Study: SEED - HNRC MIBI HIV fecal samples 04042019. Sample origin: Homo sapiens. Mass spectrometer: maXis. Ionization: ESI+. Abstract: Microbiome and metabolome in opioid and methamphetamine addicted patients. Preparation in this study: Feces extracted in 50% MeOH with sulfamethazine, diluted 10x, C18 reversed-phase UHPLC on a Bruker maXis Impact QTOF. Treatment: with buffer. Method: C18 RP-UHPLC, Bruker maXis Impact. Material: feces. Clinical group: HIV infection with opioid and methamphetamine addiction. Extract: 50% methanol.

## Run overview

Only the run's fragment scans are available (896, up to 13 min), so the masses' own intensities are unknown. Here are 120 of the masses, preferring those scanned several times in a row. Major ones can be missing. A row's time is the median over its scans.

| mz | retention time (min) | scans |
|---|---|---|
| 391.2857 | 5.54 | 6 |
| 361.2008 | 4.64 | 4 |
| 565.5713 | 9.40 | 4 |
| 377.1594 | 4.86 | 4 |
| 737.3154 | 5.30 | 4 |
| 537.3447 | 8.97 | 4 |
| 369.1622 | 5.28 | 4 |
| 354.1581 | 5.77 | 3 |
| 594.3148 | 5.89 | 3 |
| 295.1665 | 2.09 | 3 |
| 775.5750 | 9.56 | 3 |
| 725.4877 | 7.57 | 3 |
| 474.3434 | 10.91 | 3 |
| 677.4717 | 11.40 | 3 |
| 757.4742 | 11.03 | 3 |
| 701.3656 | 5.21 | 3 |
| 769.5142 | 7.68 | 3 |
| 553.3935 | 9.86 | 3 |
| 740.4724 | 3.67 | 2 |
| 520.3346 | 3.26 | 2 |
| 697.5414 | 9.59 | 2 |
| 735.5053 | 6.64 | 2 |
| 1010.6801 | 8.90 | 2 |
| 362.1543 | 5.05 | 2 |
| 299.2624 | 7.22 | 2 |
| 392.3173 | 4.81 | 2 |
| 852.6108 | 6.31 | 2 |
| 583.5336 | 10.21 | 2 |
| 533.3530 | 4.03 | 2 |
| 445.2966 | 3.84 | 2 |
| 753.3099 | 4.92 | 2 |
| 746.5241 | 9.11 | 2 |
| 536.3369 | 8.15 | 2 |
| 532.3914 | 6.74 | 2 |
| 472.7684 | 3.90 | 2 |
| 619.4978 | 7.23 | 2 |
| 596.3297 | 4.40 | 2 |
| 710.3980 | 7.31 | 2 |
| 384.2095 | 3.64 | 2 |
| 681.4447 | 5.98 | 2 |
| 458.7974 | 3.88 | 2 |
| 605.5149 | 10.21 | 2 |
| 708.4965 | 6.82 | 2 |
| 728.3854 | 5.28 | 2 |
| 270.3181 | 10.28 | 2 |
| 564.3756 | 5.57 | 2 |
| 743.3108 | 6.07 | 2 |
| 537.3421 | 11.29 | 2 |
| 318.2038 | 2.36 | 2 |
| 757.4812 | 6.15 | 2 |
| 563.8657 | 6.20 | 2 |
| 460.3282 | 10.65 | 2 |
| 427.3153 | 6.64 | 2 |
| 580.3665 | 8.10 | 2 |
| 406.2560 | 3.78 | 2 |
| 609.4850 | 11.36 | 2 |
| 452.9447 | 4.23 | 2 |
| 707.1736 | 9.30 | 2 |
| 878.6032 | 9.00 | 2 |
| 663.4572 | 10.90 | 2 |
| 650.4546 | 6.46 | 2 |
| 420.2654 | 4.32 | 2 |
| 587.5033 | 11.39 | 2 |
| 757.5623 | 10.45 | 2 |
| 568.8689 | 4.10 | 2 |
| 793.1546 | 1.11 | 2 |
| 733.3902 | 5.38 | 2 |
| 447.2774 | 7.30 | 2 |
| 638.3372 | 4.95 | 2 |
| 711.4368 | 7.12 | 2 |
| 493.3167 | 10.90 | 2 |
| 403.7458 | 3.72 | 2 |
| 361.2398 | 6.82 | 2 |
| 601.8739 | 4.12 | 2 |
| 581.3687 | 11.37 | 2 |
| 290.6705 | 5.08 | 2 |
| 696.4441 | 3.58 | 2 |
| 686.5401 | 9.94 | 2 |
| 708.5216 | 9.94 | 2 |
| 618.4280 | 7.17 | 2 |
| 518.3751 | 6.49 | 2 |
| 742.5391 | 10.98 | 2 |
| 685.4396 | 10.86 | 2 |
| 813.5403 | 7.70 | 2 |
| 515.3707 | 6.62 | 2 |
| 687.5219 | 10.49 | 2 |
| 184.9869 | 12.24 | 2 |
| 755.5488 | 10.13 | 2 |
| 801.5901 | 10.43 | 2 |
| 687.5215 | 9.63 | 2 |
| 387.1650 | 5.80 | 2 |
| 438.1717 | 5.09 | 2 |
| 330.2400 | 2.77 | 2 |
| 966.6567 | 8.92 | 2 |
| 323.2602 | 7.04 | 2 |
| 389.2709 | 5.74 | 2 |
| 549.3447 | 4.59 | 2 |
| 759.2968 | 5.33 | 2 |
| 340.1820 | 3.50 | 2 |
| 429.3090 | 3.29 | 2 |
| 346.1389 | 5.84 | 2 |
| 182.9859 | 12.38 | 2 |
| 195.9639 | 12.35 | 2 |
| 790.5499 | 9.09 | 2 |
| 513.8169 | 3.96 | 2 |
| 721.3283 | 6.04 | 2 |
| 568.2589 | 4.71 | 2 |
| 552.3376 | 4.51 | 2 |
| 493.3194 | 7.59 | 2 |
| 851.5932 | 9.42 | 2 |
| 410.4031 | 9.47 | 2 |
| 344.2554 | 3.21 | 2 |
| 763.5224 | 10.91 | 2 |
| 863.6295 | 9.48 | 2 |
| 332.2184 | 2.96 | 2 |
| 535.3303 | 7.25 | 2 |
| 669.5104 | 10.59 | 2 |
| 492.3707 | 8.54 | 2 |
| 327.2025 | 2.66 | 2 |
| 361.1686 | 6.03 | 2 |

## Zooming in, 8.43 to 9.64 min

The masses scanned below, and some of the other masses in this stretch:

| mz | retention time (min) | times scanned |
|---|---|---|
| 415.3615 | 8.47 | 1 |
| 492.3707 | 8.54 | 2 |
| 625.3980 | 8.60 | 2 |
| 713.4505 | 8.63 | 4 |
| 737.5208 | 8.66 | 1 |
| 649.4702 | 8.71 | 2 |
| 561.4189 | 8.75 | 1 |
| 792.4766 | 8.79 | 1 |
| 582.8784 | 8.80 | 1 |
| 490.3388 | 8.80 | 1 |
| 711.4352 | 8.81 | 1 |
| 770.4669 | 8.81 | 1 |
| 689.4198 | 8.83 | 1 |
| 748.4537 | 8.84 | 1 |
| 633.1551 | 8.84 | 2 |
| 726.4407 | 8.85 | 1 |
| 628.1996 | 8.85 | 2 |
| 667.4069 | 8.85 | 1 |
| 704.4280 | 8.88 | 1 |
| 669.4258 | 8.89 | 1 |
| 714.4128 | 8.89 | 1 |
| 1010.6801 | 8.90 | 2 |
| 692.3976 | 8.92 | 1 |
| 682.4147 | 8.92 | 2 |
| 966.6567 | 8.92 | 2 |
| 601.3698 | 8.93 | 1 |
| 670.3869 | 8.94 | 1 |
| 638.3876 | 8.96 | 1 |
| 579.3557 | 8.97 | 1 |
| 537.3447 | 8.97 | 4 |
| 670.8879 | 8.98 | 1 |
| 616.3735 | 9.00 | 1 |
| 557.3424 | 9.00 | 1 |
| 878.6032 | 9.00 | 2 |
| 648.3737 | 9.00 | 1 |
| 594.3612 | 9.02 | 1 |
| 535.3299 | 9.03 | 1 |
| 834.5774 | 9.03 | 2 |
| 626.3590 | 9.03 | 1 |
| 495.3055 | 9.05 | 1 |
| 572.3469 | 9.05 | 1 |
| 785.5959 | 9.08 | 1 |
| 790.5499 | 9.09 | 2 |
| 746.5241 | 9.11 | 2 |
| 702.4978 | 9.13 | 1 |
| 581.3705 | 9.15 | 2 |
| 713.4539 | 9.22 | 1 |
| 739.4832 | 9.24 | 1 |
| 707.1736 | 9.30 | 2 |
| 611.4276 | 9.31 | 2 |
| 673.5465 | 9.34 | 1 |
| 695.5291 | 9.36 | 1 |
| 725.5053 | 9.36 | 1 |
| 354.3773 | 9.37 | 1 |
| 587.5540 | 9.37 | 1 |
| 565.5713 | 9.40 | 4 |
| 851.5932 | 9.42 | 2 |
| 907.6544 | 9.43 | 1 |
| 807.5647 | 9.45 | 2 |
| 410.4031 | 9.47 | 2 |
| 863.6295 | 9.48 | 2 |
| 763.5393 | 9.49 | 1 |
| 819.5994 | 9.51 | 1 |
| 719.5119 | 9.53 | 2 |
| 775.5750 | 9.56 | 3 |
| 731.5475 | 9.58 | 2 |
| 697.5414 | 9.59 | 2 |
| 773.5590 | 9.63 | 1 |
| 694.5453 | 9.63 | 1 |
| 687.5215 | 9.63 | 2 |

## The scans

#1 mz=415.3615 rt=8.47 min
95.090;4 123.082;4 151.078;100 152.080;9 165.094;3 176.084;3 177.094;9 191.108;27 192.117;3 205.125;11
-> C28H47O2+; most likely C28H46O2 as [M+H]+. No structure assigned. Much of the strong signal is not assigned to this ion.

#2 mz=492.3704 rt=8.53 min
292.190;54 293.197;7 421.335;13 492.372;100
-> C27H51NNaO5+; most likely C27H51NO5 as [M+Na]+. No structure assigned. Confidence 0.79. Likely class: Carboxylic acids and derivatives.
Annotated peaks: m/z 292.190 C15H27NNaO3+; m/z 492.372 C27H51NNaO5+ (precursor)

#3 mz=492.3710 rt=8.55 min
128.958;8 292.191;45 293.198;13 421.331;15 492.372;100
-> C27H51NNaO5+; most likely C27H51NO5 as [M+Na]+. No structure assigned. Confidence 0.79. Likely class: Carboxylic acids and derivatives.
Annotated peaks: m/z 292.191 C15H27NNaO3+; m/z 492.372 C27H51NNaO5+ (precursor)

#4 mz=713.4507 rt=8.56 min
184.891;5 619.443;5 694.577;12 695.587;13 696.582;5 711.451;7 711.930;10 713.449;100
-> Ion formula probably C36H66NaO12+. Another ion of the same compound would help confirm this.

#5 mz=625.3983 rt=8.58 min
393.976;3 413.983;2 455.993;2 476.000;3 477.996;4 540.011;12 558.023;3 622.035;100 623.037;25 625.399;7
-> Ion formula probably C34H57O10+. The call may need more than this one scan. Much of the strong signal is not assigned to this ion.

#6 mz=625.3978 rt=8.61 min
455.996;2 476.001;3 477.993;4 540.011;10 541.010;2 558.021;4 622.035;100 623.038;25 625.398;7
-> Ion formula probably C34H57O10+. The call may need more than this one scan. Much of the strong signal is not assigned to this ion.

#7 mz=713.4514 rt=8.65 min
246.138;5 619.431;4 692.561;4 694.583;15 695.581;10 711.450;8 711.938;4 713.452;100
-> Ion formula probably C36H66NaO12+. Another ion of the same compound would help confirm this.

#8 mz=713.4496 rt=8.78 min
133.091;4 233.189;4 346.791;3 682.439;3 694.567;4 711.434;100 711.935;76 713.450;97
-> Ion formula probably C36H66NaO12+. Another ion of the same compound would help confirm this.

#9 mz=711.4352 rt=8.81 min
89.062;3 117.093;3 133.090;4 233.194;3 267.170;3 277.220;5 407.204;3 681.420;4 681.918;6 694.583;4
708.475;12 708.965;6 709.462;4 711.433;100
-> Low-mass fragments fit 117.093 C6H13O2+, 89.062 C4H9O2+. Formula: undetermined. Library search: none.

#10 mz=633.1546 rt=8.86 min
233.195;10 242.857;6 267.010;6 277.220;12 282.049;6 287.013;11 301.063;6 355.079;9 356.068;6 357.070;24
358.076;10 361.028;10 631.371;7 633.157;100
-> Likely siloxane background ion. A better scan would help confirm this. Confidence 0.93.

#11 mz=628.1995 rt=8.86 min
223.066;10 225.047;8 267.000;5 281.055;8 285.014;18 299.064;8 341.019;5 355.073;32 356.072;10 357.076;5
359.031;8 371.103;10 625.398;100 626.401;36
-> Likely siloxane background ion. A better scan would help confirm this. Confidence 0.93.

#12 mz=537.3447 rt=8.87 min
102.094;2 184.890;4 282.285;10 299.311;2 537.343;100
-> Composition C28H50NaO8+; not identified further. Another ion of the same compound would help confirm this.

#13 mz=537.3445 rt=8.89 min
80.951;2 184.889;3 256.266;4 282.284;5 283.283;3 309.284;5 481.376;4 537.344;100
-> Composition C28H50NaO8+; not identified further. Another ion of the same compound would help confirm this.

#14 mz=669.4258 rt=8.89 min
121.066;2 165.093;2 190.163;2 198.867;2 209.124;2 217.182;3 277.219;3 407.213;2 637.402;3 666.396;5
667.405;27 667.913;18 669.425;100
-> Ion formula probably C34H62NaO11+. Another ion of the same compound would help confirm this.

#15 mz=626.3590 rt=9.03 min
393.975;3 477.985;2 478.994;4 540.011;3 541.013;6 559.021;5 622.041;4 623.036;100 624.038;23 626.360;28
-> Ion formula probably C32H52NO11+. A better scan would help confirm this. Much of the strong signal is not assigned to this ion.

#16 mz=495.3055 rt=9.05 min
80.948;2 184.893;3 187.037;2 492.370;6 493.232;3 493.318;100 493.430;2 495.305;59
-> Ion formula probably C33H39N2O2+. A better scan would help confirm this. Much of the strong signal is not assigned to this ion.

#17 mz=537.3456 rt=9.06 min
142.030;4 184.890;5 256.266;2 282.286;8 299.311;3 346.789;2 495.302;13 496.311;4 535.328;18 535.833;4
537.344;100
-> Ion formula probably C28H50NaO8+. Another ion of the same compound would help confirm this.

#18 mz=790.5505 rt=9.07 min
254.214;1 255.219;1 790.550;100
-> Ion formula probably C45H77NO8P+. A better scan would help confirm this. Confidence 0.69.
Annotated peaks: m/z 254.214 C15H28NO2+; m/z 790.550 C45H77NO8P+ (precursor)
Structure candidates for C45H76NO8P [M+H]+, most likely first: 0.10 CCC=CCC=CCC=CCC=CCCCCC(=O)OCC(O)COP(=O)(O)OCCNC(=O)CCCCCCCCC=CCC=CCC=CCCCCC; 0.90 not listed

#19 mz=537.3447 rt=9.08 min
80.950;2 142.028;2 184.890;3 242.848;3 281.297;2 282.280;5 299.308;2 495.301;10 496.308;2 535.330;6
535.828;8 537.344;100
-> Ion formula probably C28H50NaO8+. Another ion of the same compound would help confirm this.

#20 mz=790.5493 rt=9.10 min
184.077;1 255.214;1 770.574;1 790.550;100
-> Ion formula probably C45H77NO8P+. A better scan would help confirm this. Confidence 0.61.
Annotated peaks: m/z 184.077 C12H10NO+; m/z 255.214 C19H27+; m/z 790.550 C45H77NO8P+ (precursor)
Structure candidates for C45H76NO8P [M+H]+, most likely first: 0.09 CCC=CCC=CCC=CCC=CCCCCC(=O)OCC(O)COP(=O)(O)OCCNC(=O)CCCCCCCCC=CCC=CCC=CCCCCC; 0.91 not listed

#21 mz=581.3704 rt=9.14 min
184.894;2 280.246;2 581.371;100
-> Ion formula probably C40H45N4+. A better scan would help confirm this.

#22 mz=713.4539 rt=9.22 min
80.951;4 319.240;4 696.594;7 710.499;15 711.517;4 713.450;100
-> Ion formula probably C36H66NaO12+. Another ion of the same compound would help confirm this.

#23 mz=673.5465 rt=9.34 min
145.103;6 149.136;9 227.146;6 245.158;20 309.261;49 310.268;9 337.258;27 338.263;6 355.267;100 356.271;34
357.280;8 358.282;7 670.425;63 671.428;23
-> Ion formula probably C42H73O6+. Confidence 0.69. Likely class: Steroids and steroid derivatives.
Annotated peaks: m/z 145.103 C11H13+; m/z 227.146 C16H19O+; m/z 309.261 C23H33+; m/z 355.267 C24H35O2+; m/z 357.280 C24H37O2+

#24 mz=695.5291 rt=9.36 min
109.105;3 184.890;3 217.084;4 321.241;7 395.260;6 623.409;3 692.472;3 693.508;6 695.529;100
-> Ion formula probably C42H72NaO6+. A better scan would help confirm this.

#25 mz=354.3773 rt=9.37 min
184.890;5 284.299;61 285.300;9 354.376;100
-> C23H48NO+; most likely C23H47NO as [M+H]+. No structure assigned. Confidence 0.98. Likely class: Fatty Acyls.
Annotated peaks: m/z 284.299 C18H38NO+ (C5H10 lost); m/z 354.376 C23H48NO+ (precursor)

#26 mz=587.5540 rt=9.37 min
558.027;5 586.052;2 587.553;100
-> Likely inorganic or metal-containing ion. A better scan would help confirm this. Confidence 0.74.

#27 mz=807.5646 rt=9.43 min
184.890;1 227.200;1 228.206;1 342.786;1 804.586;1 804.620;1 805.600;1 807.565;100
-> Composition C44H80NaO11+; not identified further. Another ion of the same compound would help confirm this.

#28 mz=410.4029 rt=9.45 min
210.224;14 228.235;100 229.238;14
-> Composition C26H52NO2+; not identified further. Confidence 0.95. Likely class: Fatty Acyls. A better scan would help confirm this.
Annotated peaks: m/z 210.224 C14H28N+; m/z 228.235 C14H30NO+ (C12H22O lost)

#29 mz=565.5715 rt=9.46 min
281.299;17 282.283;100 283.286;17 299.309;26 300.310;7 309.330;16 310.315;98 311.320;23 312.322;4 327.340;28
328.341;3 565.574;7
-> Likely N-[2-(hexadecanoylamino)ethyl]octadecanamide, CCCCCCCCCCCCCCCCCC(=O)NCCNC(=O)CCCCCCCCCCCCCCC or a close isomer (C36H72N2O2, [M+H]+). Confidence 0.73. Likely class: Fatty Acyls.
Annotated peaks: m/z 281.299 C18H37N2+; m/z 282.283 C18H36NO+; m/z 299.309 C18H39N2O+; m/z 309.330 C20H41N2+; m/z 310.315 C20H40NO+; m/z 327.340 C20H43N2O+; m/z 565.574 C36H73N2O2+ (precursor)

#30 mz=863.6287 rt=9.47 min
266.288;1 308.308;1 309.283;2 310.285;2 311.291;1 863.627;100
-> A weak lead: Hex2Cer 34:1;O2, C46H87NO13, [M+H]+. The selected precursor is its M+1 isotope peak. Confidence 0.62.

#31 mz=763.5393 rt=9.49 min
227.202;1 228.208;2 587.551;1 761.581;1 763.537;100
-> Tentatively CCCCCCCCCCCC(=O)OCCOCCOCCOCCOCCOCCOCCOCCOc1ccc(CCCCCCCC)cc1 or a related isomer (C42H76O10, [M+Na]+). Another ion of the same compound would help confirm this. Confidence 0.63.
Annotated peaks: m/z 227.202 C14H27O2+; m/z 587.551 C39H71O3+ (C3H5NaO7 lost); m/z 763.537 C42H76NaO10+ (precursor)

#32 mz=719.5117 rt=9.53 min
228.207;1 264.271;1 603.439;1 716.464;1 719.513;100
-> Composition C40H72NaO9+; not identified further. Another ion of the same compound would help confirm this.

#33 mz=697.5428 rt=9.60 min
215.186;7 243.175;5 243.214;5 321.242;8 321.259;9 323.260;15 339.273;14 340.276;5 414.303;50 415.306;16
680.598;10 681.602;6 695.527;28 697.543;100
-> Ion formula probably C44H73O6+. Another ion of the same compound would help confirm this. Confidence 0.85.
Annotated peaks: m/z 243.175 C17H23O+; m/z 243.214 C18H27+; m/z 321.242 C20H33O3+; m/z 321.259 C24H33+; m/z 323.260 C20H35O3+; m/z 339.273 C24H35O+; m/z 697.543 C44H73O6+ (precursor)

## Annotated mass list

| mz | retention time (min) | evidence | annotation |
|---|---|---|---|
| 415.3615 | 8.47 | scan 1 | probably C28H46O2 [M+H]+ (the spectrum may be mixed) |
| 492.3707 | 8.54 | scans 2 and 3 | probably C27H51NO5 [M+Na]+ |
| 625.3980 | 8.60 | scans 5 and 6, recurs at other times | tentatively C34H57O10+ (the spectrum may be mixed) (perhaps background, or a peak's tail) |
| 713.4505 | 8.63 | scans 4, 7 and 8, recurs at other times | tentatively C36H66NaO12+ (perhaps background, or a peak's tail) |
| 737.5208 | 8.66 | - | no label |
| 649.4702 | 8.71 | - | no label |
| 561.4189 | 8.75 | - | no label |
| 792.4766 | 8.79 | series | likely a PEG-type polymer or detergent, one of a series 44.026 Da apart in neutral mass |
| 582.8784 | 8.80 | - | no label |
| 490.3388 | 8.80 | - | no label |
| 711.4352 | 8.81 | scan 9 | no label |
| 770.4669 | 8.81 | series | likely a PEG-type polymer or detergent, one of a series 44.026 Da apart in neutral mass |
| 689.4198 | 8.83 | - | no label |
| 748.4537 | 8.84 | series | likely a PEG-type polymer or detergent, one of a series 44.026 Da apart in neutral mass |
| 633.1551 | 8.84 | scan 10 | probably a siloxane background ion |
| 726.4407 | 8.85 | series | likely a PEG-type polymer or detergent, one of a series 44.026 Da apart in neutral mass |
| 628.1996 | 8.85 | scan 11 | probably a siloxane background ion |
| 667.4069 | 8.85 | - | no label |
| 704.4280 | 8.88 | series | likely a PEG-type polymer or detergent, one of a series 44.026 Da apart in neutral mass |
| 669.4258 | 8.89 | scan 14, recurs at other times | tentatively C34H62NaO11+ (perhaps background, or a peak's tail) |
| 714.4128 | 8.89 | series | likely a PEG-type polymer or detergent, one of a series 44.026 Da apart in neutral mass |
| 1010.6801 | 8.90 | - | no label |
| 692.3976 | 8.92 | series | likely a PEG-type polymer or detergent, one of a series 44.026 Da apart in neutral mass |
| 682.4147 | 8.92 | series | likely a PEG-type polymer or detergent, one of a series 44.026 Da apart in neutral mass |
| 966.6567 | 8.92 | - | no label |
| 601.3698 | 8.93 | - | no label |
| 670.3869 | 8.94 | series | likely a PEG-type polymer or detergent, one of a series 44.026 Da apart in neutral mass |
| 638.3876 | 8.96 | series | likely a PEG-type polymer or detergent, one of a series 44.026 Da apart in neutral mass |
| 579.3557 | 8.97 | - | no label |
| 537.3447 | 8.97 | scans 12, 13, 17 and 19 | probably C28H50NaO8+ |
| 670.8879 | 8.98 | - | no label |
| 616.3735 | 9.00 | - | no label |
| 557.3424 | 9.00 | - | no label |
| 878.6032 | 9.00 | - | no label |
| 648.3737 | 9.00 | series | likely a PEG-type polymer or detergent, one of a series 44.026 Da apart in neutral mass |
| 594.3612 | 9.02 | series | likely a PEG-type polymer or detergent, one of a series 44.026 Da apart in neutral mass |
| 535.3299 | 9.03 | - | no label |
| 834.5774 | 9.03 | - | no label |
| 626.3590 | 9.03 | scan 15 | tentatively C32H52NO11+ (the spectrum may be mixed), in a PEG-type series, so probably a contaminant |
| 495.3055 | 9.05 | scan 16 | tentatively C33H39N2O2+ (the spectrum may be mixed) |
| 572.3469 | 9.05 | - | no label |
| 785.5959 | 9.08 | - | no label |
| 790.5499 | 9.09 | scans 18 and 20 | tentatively C45H77NO8P+ |
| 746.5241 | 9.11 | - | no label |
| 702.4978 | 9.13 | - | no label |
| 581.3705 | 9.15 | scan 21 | tentatively C40H45N4+ |
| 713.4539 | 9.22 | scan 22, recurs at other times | tentatively C36H66NaO12+ (perhaps background, or a peak's tail) |
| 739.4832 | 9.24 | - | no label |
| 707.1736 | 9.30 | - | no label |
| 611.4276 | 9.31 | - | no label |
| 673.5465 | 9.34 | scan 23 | tentatively C42H73O6+ |
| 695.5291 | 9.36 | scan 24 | tentatively C42H72NaO6+ |
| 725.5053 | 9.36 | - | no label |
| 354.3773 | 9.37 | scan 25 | probably C23H47NO [M+H]+ |
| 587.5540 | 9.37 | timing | probably [M+Na]+ of the molecule that gives 565.5713 (likely N-[2-(hexadecanoylamino)ethyl]octadecanamide or an isomer), usually a lab contaminant |
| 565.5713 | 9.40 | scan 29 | likely N-[2-(hexadecanoylamino)ethyl]octadecanamide or an isomer, C36H72N2O2 [M+H]+, usually a lab contaminant |
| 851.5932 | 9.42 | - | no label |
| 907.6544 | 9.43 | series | likely a PEG-type polymer or detergent, one of a series 44.026 Da apart in neutral mass |
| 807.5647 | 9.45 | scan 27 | probably C44H80NaO11+ |
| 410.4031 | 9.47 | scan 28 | probably C26H52NO2+ |
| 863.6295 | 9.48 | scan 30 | perhaps an isotope peak of C46H88NO13+, in a PEG-type series, so probably a contaminant |
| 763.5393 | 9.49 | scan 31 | tentatively CCCCCCCCCCCC(=O)OCCOCCOCCOCCOCCOCCOCCOCCOc1ccc(CCCCCCCC)cc1 or an isomer, C42H76O10 [M+Na]+, usually a lab contaminant |
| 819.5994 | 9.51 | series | likely a PEG-type polymer or detergent, one of a series 44.026 Da apart in neutral mass |
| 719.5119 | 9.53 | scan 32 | probably C40H72NaO9+ |
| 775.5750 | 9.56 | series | likely a PEG-type polymer or detergent, one of a series 44.026 Da apart in neutral mass |
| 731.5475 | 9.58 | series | likely a PEG-type polymer or detergent, one of a series 44.026 Da apart in neutral mass |
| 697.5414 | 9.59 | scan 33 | tentatively C44H73O6+ |
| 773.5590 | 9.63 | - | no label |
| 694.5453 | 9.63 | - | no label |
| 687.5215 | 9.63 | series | likely a PEG-type polymer or detergent, one of a series 44.026 Da apart in neutral mass |

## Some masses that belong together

- At 9.40 min, 2 masses probably come from one molecule, likely N-[2-(hexadecanoylamino)ethyl]octadecanamide or an isomer (C36H72N2O2), usually a lab contaminant: 565.5713 [M+H]+ and 587.5540 [M+Na]+.